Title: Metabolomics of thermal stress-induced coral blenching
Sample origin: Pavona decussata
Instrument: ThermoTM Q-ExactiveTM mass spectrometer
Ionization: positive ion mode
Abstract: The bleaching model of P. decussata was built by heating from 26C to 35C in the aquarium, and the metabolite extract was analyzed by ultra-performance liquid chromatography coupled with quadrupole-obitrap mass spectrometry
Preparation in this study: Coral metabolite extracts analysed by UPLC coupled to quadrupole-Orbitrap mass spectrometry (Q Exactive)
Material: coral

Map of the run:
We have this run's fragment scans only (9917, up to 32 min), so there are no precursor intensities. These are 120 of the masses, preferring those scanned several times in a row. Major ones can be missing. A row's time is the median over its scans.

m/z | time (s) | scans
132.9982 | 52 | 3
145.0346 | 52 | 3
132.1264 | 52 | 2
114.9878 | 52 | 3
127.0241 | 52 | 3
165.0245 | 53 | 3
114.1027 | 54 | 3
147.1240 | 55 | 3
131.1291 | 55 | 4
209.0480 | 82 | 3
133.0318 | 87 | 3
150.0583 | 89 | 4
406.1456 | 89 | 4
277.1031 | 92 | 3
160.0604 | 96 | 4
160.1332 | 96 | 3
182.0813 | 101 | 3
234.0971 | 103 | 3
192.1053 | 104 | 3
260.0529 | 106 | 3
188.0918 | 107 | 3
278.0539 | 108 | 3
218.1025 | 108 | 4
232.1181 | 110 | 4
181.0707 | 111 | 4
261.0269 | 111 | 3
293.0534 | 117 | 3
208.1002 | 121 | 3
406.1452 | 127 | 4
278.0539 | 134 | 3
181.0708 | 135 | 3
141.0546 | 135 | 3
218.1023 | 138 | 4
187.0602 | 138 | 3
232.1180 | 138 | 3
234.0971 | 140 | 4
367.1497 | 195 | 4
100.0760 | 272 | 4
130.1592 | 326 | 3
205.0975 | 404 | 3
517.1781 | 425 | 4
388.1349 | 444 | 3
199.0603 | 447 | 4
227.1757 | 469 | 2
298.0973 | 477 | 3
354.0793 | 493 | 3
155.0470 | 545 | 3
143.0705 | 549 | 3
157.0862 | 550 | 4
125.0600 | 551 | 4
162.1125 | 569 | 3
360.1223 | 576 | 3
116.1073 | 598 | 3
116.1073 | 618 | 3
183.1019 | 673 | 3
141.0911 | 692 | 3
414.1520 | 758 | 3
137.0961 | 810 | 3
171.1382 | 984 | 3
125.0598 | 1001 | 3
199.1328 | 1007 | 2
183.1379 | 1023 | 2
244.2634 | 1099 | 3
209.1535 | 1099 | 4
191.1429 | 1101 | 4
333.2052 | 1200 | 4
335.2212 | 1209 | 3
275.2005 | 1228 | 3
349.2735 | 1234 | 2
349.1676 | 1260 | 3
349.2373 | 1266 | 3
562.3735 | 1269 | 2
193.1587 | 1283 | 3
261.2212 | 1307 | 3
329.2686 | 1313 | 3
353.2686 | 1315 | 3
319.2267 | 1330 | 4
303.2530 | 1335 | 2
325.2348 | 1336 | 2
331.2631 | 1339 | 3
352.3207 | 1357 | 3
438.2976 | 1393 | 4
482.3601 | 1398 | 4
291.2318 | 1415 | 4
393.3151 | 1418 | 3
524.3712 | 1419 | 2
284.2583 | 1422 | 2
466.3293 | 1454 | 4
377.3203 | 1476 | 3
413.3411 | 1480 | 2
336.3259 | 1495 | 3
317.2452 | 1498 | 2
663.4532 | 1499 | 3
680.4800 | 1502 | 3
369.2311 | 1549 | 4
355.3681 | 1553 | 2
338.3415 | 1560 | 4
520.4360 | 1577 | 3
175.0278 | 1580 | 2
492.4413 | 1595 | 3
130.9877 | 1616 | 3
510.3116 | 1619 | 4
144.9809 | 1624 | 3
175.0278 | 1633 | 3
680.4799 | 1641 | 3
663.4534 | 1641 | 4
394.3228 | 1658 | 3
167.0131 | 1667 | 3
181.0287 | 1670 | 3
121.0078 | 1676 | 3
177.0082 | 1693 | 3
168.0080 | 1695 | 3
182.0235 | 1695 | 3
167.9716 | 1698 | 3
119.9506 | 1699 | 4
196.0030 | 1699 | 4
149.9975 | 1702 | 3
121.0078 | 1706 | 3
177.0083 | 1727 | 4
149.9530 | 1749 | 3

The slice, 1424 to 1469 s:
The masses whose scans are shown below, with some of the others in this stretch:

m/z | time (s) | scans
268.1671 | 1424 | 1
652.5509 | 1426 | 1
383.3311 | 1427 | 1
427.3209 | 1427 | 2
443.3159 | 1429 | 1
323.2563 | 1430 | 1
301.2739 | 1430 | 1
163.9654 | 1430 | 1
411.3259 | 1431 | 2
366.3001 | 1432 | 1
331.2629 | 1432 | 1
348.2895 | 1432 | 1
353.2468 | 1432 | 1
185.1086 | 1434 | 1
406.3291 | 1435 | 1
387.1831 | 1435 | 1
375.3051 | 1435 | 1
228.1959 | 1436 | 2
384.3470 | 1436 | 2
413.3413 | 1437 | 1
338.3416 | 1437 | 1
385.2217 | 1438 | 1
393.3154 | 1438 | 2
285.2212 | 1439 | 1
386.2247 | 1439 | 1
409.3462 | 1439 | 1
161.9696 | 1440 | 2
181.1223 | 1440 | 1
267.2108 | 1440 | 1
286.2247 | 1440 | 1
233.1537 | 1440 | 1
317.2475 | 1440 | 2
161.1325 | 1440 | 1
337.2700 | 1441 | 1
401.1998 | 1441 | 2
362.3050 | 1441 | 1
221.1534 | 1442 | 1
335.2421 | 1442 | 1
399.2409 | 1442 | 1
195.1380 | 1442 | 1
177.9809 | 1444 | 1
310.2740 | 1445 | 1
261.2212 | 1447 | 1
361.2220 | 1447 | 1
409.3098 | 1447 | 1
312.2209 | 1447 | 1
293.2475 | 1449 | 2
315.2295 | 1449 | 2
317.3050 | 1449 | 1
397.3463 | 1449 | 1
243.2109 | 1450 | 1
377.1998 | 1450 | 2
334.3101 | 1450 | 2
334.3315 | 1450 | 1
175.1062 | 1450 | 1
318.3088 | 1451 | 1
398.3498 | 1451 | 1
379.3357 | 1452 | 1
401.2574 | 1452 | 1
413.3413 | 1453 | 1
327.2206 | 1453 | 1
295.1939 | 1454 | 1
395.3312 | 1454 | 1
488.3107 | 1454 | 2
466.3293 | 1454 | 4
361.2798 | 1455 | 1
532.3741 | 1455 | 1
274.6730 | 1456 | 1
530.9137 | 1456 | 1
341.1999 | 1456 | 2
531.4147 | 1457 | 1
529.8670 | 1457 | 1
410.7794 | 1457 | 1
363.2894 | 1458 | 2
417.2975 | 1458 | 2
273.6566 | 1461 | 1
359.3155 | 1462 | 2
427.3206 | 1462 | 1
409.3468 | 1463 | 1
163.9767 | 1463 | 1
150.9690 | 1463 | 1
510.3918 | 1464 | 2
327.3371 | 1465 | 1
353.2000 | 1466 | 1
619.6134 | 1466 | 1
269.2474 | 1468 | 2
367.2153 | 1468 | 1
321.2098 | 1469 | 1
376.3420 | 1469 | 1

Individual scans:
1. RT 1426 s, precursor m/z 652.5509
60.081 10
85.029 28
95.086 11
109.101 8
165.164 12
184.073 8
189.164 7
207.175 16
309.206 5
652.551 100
Level 4: C39H74NO6+.
Peak formulas, by exact mass:
85.029: C4H5O2+
95.086: C7H11+
109.101: C8H13+
165.164: C12H21+
189.164: C14H21+
207.175: C14H23O+
309.206: C18H29O4+
652.551: C39H74NO6+ (precursor)

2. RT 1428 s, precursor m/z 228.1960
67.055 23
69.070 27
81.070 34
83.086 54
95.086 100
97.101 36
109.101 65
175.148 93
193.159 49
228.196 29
Ion formula C13H26NO2+; adduct and structure open. Likely class: Fatty Acyls.
Peak formulas, by exact mass:
67.055: C5H7+
69.070: C5H9+
81.070: C6H9+
83.086: C6H11+
95.086: C7H11+
97.101: C7H13+
109.101: C8H13+
175.148: C13H19+
193.159: C13H21O+
228.196: C13H26NO2+ (precursor)

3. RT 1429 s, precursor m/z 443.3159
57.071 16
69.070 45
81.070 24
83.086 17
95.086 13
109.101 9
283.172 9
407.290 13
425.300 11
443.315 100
Ion formula C28H43O4+; adduct and structure open.
Peak formulas, by exact mass:
57.071: C4H9+
69.070: C5H9+
81.070: C6H9+
83.086: C6H11+
95.086: C7H11+
109.101: C8H13+
443.315: C28H43O4+ (precursor)

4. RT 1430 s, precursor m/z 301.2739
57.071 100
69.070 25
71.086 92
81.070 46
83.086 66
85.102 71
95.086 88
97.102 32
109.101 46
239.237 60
Likely formula C18H36O3 ([M+H]+, ion C18H37O3+).
Peak formulas, by exact mass:
57.071: C4H9+
69.070: C5H9+
71.086: C5H11+
81.070: C6H9+
83.086: C6H11+
85.102: C6H13+
95.086: C7H11+
97.102: C7H13+
109.101: C8H13+
239.237: C16H31O+
Ranked candidates for C18H36O3 [M+H]+:
2-Hydroxyethyl palmitate, CCCCCCCCCCCCCCCC(=O)OCCO 50%
2-hydroxypropyl pentadecanoate, CCCCCCCCCCCCCCC(=O)OCC(C)O 4%
none of these 46%

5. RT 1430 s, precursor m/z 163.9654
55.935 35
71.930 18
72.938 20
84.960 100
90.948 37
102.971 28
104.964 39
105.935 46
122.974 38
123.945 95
Likely inorganic or metal-containing ion.

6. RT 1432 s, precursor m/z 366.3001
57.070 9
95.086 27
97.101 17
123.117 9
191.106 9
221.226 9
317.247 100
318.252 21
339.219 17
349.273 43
Likely formula C22H36O3 ([M+NH4]+, ion C22H40NO3+).
Peak formulas, by exact mass:
57.070: C4H9+
95.086: C7H11+
97.101: C7H13+
123.117: C9H15+
191.106: C12H15O2+
221.226: C16H29+
317.247: C21H33O2+
349.273: C22H37O3+

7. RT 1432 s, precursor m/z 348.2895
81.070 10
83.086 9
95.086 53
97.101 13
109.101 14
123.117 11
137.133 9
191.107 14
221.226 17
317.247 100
Ion formula C22H38NO2+; adduct and structure open.
Peak formulas, by exact mass:
81.070: C6H9+
83.086: C6H11+
95.086: C7H11+
97.101: C7H13+
109.101: C8H13+
123.117: C9H15+
137.133: C10H17+
191.107: C12H15O2+
221.226: C16H29+
317.247: C21H33O2+

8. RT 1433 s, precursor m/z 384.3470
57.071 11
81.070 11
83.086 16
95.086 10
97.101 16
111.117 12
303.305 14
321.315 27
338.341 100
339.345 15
Likely formula C23H45NO3 ([M+H]+, ion C23H46NO3+).
Peak formulas, by exact mass:
57.071: C4H9+
81.070: C6H9+
83.086: C6H11+
95.086: C7H11+
97.101: C7H13+
111.117: C8H15+
303.305: C22H39+
321.315: C22H41O+
338.341: C22H44NO+
Ranked candidates for C23H45NO3 [M+H]+:
23-amino-23-oxotricosanoic acid, NC(=O)CCCCCCCCCCCCCCCCCCCCCC(=O)O 9%
2-amino-8-oxotricosanoic acid, CCCCCCCCCCCCCCCC(=O)CCCCCC(N)C(=O)O 5%
none of these 86%

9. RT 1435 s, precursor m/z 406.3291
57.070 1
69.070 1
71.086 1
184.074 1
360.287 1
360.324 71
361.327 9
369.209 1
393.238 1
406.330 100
Comes out with scan 8, and together they fit one molecule, C23H45NO3, as [M+H]+ there and [M+Na]+ here. That would make the ion C23H45NNaO3+.
Peak formulas, by exact mass:
360.324: C22H43NNaO+
406.330: C23H45NNaO3+ (precursor)

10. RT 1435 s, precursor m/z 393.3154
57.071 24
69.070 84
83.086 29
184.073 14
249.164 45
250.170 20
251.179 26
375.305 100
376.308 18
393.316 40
Ion formula C28H41O+; adduct and structure open.
Peak formulas, by exact mass:
57.071: C4H9+
69.070: C5H9+
83.086: C6H11+
249.164: C19H21+
251.179: C19H23+
375.305: C28H39+
393.316: C28H41O+ (precursor)

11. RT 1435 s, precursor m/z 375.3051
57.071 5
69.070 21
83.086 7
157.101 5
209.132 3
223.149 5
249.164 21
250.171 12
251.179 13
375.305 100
Ion formula C28H39+; adduct and structure open.
Peak formulas, by exact mass:
57.071: C4H9+
69.070: C5H9+
83.086: C6H11+
157.101: C12H13+
209.132: C16H17+
223.149: C17H19+
249.164: C19H21+
250.171: C19H22+•
251.179: C19H23+
375.305: C28H39+ (precursor)

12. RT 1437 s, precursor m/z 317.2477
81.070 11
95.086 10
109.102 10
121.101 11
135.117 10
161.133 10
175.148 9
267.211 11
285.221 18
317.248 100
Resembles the [M+H]+ spectrum of FA 20:5 ethyl ester (m/z 331.2632); the precursor differs by -CH2. (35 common, 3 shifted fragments) So [M+H]+ of C21H32O2. Suggests one CH2 fewer (demethylated form or lower homolog). The link is tentative.
Peak formulas, by exact mass:
81.070: C6H9+
95.086: C7H11+
109.102: C8H13+
121.101: C9H13+
135.117: C10H15+
161.133: C12H17+
175.148: C13H19+
267.211: C20H27+
285.221: C20H29O+
317.248: C21H33O2+ (precursor)

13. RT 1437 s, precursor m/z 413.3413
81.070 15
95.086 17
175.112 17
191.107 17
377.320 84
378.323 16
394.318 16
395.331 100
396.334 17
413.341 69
Ion formula C28H45O2+; adduct and structure open. Likely class: Steroids and steroid derivatives.
Peak formulas, by exact mass:
81.070: C6H9+
95.086: C7H11+
175.112: C12H15O+
191.107: C12H15O2+
377.320: C28H41+
395.331: C28H43O+
413.341: C28H45O2+ (precursor)
Ranked candidates for C28H44O2 [M+H]+:
1alpha-hydroxyvitamin D2, C=C1C(=CC=C2CCCC3(C)C2CCC3C(C)C=CC(C)C(C)C)CC(O)CC1O 11%
none of these 89%

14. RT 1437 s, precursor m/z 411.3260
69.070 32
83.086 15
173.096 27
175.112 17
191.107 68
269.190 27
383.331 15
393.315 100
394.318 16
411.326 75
Ion formula C28H43O2+; adduct and structure open. Likely class: Steroids and steroid derivatives.
Peak formulas, by exact mass:
69.070: C5H9+
83.086: C6H11+
173.096: C12H13O+
175.112: C12H15O+
191.107: C12H15O2+
269.190: C19H25O+
383.331: C27H43O+
393.315: C28H41O+
411.326: C28H43O2+ (precursor)
Ranked candidates:
3beta,5alpha-dihydroxyergosta-7,22-dien-6-one, CC(C)C(C)C=CC(C)C1CCC2C3=CC(=O)C4(O)CC(O)CCC4(C)C3CCC21C as [M+H-H2O]+ 9%
CC(C)C(C)C=CC(C)C1CCC2C3=C(CCC21C)C1(C)CCCCC12OC2C3=O as [M+H]+ (in silico) 3%
none of these 88%

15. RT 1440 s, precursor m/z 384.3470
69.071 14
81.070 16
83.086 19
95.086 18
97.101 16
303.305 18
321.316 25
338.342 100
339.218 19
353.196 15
Likely formula C23H45NO3 ([M+H]+, ion C23H46NO3+).
Peak formulas, by exact mass:
69.071: C5H9+
81.070: C6H9+
83.086: C6H11+
95.086: C7H11+
97.101: C7H13+
303.305: C22H39+
321.316: C22H41O+
338.342: C22H44NO+

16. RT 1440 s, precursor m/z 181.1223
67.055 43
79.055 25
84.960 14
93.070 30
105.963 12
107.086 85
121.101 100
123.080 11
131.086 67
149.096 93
Ion formula C11H17O2+; adduct and structure open.
Peak formulas, by exact mass:
67.055: C5H7+
79.055: C6H7+
93.070: C7H9+
107.086: C8H11+
121.101: C9H13+
123.080: C8H11O+
131.086: C10H11+
149.096: C10H13O+

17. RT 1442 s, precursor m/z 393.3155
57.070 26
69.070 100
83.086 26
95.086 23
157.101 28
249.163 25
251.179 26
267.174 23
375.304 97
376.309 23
Ion formula C28H41O+; adduct and structure open.
Peak formulas, by exact mass:
57.070: C4H9+
69.070: C5H9+
83.086: C6H11+
95.086: C7H11+
157.101: C12H13+
249.163: C19H21+
267.174: C19H23O+
375.304: C28H39+

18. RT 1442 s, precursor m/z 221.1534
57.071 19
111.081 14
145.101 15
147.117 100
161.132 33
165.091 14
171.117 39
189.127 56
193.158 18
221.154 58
Ion formula C14H21O2+; adduct and structure open.
Peak formulas, by exact mass:
57.071: C4H9+
111.081: C7H11O+
145.101: C11H13+
147.117: C11H15+
161.132: C12H17+
165.091: C10H13O2+
171.117: C13H15+
189.127: C13H17O+
193.158: C13H21O+
221.154: C14H21O2+ (precursor)

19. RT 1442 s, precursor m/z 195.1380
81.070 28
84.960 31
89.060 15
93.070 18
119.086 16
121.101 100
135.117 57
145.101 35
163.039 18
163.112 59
Ion formula C12H19O2+; adduct and structure open.
Peak formulas, by exact mass:
81.070: C6H9+
93.070: C7H9+
119.086: C9H11+
121.101: C9H13+
135.117: C10H15+
145.101: C11H13+
163.112: C11H15O+

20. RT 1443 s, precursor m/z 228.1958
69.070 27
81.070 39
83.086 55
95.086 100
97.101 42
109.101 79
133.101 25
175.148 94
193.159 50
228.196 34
Ion formula C13H26NO2+; adduct and structure open. Likely class: Fatty Acyls. Possibly formed in the source.
Peak formulas, by exact mass:
69.070: C5H9+
81.070: C6H9+
83.086: C6H11+
95.086: C7H11+
97.101: C7H13+
109.101: C8H13+
133.101: C10H13+
175.148: C13H19+
193.159: C13H21O+
228.196: C13H26NO2+ (precursor)

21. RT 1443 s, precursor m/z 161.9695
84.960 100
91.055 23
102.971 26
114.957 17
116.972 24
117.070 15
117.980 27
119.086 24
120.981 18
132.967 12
Likely inorganic or metal-containing ion.

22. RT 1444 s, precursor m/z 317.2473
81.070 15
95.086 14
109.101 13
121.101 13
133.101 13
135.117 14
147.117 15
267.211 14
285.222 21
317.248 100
Probably FA 20:5 methyl ester, C21H32O2, as [M+H]+.
Peak formulas, by exact mass:
81.070: C6H9+
95.086: C7H11+
109.101: C8H13+
121.101: C9H13+
133.101: C10H13+
135.117: C10H15+
147.117: C11H15+
267.211: C20H27+
285.222: C20H29O+
317.248: C21H33O2+ (precursor)

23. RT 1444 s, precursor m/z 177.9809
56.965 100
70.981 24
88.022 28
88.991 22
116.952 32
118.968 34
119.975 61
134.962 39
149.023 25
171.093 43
Likely inorganic or metal-containing ion. A better scan would help confirm this.

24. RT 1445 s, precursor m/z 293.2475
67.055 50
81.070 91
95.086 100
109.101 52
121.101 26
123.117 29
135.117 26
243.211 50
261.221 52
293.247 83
Ion formula C19H33O2+; adduct and structure open. Likely class: Fatty Acyls.
Peak formulas, by exact mass:
67.055: C5H7+
81.070: C6H9+
95.086: C7H11+
109.101: C8H13+
121.101: C9H13+
123.117: C9H15+
135.117: C10H15+
243.211: C18H27+
261.221: C18H29O+
293.247: C19H33O2+ (precursor)

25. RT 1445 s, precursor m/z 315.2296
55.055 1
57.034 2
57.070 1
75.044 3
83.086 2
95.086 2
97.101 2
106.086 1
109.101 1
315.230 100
A weak lead: FA 18:3 methyl ester, C19H32O2, [M+Na]+. Another ion of the same compound would help confirm this.
Peak formulas, by exact mass:
55.055: C4H7+
57.034: C3H5O+
57.070: C4H9+
75.044: C3H7O2+
83.086: C6H11+
95.086: C7H11+
97.101: C7H13+
109.101: C8H13+
315.230: C19H32NaO2+ (precursor)

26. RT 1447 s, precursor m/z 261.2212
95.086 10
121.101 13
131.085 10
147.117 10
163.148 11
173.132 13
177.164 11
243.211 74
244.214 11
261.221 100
Ion formula C18H29O+; adduct and structure open.
Peak formulas, by exact mass:
95.086: C7H11+
121.101: C9H13+
131.085: C10H11+
147.117: C11H15+
163.148: C12H19+
173.132: C13H17+
177.164: C13H21+
243.211: C18H27+
261.221: C18H29O+ (precursor)

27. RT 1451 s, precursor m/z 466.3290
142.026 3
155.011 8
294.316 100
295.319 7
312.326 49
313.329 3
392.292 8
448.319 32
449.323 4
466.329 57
Ion formula C23H49NO6P+; adduct and structure open. Likely class: Glycerophospholipids.
Peak formulas, by exact mass:
155.011: C3H8O5P+
294.316: C20H40N+
312.326: C20H42NO+
392.292: C20H43NO4P+
448.319: C23H47NO5P+
466.329: C23H49NO6P+ (precursor)

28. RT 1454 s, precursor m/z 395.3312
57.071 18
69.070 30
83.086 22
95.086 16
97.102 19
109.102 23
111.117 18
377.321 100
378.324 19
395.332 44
Ion formula C28H43O+; adduct and structure open.
Peak formulas, by exact mass:
57.071: C4H9+
69.070: C5H9+
83.086: C6H11+
95.086: C7H11+
97.102: C7H13+
109.102: C8H13+
111.117: C8H15+
377.321: C28H41+
395.332: C28H43O+ (precursor)

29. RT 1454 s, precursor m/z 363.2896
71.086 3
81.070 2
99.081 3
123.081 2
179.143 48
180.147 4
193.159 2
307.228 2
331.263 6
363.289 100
Ion formula C23H39O3+; adduct and structure open. Likely class: Fatty Acyls.
Peak formulas, by exact mass:
71.086: C5H11+
81.070: C6H9+
99.081: C6H11O+
123.081: C8H11O+
179.143: C12H19O+
193.159: C13H21O+
331.263: C22H35O2+
363.289: C23H39O3+ (precursor)

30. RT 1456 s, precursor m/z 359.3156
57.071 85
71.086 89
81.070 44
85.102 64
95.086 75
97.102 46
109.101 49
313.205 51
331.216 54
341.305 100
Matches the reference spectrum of MG 18:0: C21H42O4, ion [M+H]+. Class: monoacylglycerol.
Peak formulas, by exact mass:
57.071: C4H9+
71.086: C5H11+
81.070: C6H9+
85.102: C6H13+
95.086: C7H11+
97.102: C7H13+
109.101: C8H13+
341.305: C21H41O3+

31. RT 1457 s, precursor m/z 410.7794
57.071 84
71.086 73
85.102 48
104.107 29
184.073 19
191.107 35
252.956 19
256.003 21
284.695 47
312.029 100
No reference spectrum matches. No formula scored well. Low-mass fragments fit 104.107 C5H14NO+, 85.102 C6H13+, 71.086 C5H11+, 57.071 C4H9+.

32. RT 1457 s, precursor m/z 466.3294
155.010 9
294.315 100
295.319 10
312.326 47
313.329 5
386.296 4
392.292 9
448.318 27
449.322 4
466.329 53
Likely formula C23H48NO6P ([M+H]+, ion C23H49NO6P+). Likely class: Glycerophospholipids.
Peak formulas, by exact mass:
155.010: C3H8O5P+
294.315: C20H40N+
312.326: C20H42NO+
448.318: C23H47NO5P+
466.329: C23H49NO6P+ (precursor)
Ranked candidates for C23H48NO6P [M+H]+:
CCCCCCCCC=CCCCCCCCCNCCOP(=O)(O)OCC(O)CO (in silico) 9%
none of these 91%

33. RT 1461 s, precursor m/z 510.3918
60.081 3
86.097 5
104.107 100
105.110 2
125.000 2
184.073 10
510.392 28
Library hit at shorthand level: LPC O-18:0 | C26H56NO6P | [M+H]+. Belongs to ether lysophosphatidylcholine.
Peak formulas, by exact mass:
60.081: C3H10N+
86.097: C5H12N+
104.107: C5H14NO+
125.000: C2H6O4P+
184.073: C5H15NO4P+
510.392: C26H57NO6P+ (precursor)

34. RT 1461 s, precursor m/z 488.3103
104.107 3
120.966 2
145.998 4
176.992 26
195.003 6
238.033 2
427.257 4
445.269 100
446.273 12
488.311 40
Comes out with scan 32, and together they fit one molecule, C23H48NO6P, as [M+H]+ there and [M+Na]+ here. Probably LPE O-18:1, C23H48NO6P, as [M+Na]+.
Peak formulas, by exact mass:
176.992: C3H7NaO5P+
195.003: C3H9NaO6P+
445.269: C21H43NaO6P+
488.311: C23H48NNaO6P+ (precursor)

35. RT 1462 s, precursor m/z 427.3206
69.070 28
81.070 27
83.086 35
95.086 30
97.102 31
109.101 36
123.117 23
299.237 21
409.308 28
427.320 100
Formula only (level 4): ion C28H43O3+; adduct uncertain.
Peak formulas, by exact mass:
69.070: C5H9+
81.070: C6H9+
83.086: C6H11+
95.086: C7H11+
97.102: C7H13+
109.101: C8H13+
123.117: C9H15+
299.237: C21H31O+
427.320: C28H43O3+ (precursor)

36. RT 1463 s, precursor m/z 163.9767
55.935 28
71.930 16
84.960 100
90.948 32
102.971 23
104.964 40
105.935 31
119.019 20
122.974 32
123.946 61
Likely inorganic or metal-containing ion.

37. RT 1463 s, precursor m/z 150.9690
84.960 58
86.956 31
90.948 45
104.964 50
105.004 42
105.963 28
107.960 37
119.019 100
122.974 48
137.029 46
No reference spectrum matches. No formula scored well. Mass differences fit CO to 122.974, CH2O2 to 104.964, C2H4O2 to 90.948.

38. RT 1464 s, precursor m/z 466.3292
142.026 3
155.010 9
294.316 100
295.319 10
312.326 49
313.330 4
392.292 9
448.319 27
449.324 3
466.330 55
Appears at about the same time as scan 34, and together they fit one molecule, C23H48NO6P, as [M+Na]+ there and [M+H]+ here. So this ion is probably C23H49NO6P+.
Peak formulas, by exact mass:
155.010: C3H8O5P+
294.316: C20H40N+
312.326: C20H42NO+
392.292: C20H43NO4P+
448.319: C23H47NO5P+
466.330: C23H49NO6P+ (precursor)
Ranked candidates for C23H48NO6P [M+H]+:
CCCCCCCCC=CCCCCCCCCNCCOP(=O)(O)OCC(O)CO (in silico) 9%
none of these 91%

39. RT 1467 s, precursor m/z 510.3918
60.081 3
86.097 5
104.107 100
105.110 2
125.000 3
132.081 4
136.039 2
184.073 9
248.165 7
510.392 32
Likely formula C26H56NO6P ([M+H]+, ion C26H57NO6P+). Likely class: Glycerophospholipids.
Peak formulas, by exact mass:
86.097: C5H12N+
104.107: C5H14NO+
132.081: C9H10N+
184.073: C5H15NO4P+
248.165: C15H22NO2+
510.392: C26H57NO6P+ (precursor)

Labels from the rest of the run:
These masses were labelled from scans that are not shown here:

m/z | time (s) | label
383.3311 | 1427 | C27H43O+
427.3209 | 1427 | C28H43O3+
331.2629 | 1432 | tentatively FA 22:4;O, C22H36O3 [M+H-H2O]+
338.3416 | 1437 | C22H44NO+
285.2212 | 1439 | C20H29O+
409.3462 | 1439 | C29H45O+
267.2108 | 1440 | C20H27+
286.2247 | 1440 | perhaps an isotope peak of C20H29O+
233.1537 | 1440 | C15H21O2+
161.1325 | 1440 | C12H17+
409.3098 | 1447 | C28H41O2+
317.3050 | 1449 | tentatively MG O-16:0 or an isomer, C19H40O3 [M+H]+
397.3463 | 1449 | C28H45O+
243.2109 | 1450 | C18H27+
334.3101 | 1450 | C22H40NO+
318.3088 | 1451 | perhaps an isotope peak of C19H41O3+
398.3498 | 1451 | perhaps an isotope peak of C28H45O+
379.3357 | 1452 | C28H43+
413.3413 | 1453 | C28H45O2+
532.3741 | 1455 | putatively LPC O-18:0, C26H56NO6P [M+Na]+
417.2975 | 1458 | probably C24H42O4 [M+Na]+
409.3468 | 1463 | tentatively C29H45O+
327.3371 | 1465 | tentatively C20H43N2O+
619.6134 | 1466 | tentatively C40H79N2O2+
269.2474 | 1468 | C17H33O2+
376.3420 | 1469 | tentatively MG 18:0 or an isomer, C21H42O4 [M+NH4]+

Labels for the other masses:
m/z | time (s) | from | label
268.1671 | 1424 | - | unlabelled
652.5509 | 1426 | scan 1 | C39H74NO6+
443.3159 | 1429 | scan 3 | C28H43O4+
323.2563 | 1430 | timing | probably [M+Na]+ of the molecule that gives 301.2739 (C18H36O3)
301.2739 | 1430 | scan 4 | probably C18H36O3 [M+H]+
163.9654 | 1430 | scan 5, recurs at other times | probably an inorganic or metal-containing ion (perhaps background, or a peak's tail)
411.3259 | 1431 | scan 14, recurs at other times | C28H43O2+ (perhaps background, or a peak's tail)
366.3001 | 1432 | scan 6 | probably C22H36O3 [M+NH4]+
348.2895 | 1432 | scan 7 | C22H38NO2+
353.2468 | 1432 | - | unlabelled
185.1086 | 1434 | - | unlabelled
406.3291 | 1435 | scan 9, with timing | probably [M+Na]+ of the molecule that gives 384.3470 (C23H45NO3)
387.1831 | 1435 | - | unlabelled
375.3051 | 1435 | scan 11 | C28H39+
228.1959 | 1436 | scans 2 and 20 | C13H26NO2+
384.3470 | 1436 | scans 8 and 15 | probably C23H45NO3 [M+H]+
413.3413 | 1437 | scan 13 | C28H45O2+
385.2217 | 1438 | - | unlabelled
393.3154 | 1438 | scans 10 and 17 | C28H41O+
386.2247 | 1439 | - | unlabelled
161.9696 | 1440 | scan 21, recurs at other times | probably an inorganic or metal-containing ion (perhaps background, or a peak's tail)
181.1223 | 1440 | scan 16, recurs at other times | C11H17O2+ (perhaps background, or a peak's tail)
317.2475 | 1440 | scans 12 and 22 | likely FA 20:5 methyl ester, C21H32O2 [M+H]+
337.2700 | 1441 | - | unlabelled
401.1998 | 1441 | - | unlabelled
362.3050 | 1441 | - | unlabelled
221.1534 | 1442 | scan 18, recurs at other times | C14H21O2+ (perhaps background, or a peak's tail)
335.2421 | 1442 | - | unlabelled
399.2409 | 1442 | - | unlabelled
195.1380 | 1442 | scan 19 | C12H19O2+
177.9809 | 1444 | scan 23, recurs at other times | probably an inorganic or metal-containing ion (perhaps background, or a peak's tail)
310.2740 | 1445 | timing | probably [M+NH4]+ of the molecule that gives 315.2295 (tentatively FA 18:3 methyl ester)
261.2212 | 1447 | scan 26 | C18H29O+
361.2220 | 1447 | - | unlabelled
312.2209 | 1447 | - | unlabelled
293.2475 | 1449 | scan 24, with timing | probably [M+H]+ of the molecule that gives 315.2295 (tentatively FA 18:3 methyl ester)
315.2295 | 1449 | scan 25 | tentatively FA 18:3 methyl ester, C19H32O2 [M+Na]+
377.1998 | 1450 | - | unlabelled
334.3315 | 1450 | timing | probably [M+NH4]+ of the molecule that gives 317.3050 (tentatively MG O-16:0 or an isomer)
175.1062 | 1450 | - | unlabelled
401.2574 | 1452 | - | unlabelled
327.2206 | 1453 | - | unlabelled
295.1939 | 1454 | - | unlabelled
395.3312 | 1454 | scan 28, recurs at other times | C28H43O+ (perhaps background, or a peak's tail)
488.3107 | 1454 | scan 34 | likely LPE O-18:1, C23H48NO6P [M+Na]+
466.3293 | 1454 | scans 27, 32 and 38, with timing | probably [M+H]+ of the molecule that gives 488.3107 (likely LPE O-18:1)
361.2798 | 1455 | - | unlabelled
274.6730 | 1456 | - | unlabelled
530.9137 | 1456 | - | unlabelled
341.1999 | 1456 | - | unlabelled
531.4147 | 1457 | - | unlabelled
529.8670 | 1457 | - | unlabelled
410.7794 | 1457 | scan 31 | unlabelled
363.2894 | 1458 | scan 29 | C23H39O3+
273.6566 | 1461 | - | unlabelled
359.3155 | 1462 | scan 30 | putatively MG 18:0, C21H42O4 [M+H]+
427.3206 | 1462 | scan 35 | C28H43O3+
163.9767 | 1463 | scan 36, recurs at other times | probably an inorganic or metal-containing ion (perhaps background, or a peak's tail)
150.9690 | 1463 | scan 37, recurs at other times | unlabelled (perhaps background, or a peak's tail)
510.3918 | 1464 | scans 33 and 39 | putatively LPC O-18:0, C26H56NO6P [M+H]+
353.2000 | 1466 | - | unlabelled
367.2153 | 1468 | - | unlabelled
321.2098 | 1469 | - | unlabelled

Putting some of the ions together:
- At 1430 s, 2 masses probably come from one molecule, C18H36O3: 301.2739 [M+H]+ and 323.2563 [M+Na]+.
- At 1436 s, 2 masses probably come from one molecule, C23H45NO3: 384.3470 [M+H]+ and 406.3291 [M+Na]+.
- At 1449 s, 3 masses probably come from one molecule, tentatively FA 18:3 methyl ester (C19H32O2): 315.2295 [M+Na]+, 293.2475 [M+H]+ and 310.2740 [M+NH4]+.
- At 1449 s, 2 masses probably come from one molecule, tentatively MG O-16:0 or an isomer (C19H40O3): 317.3050 [M+H]+ and 334.3315 [M+NH4]+.
- At 1454 s, 2 masses probably come from one molecule, likely LPE O-18:1 (C23H48NO6P): 488.3107 [M+Na]+ and 466.3293 [M+H]+.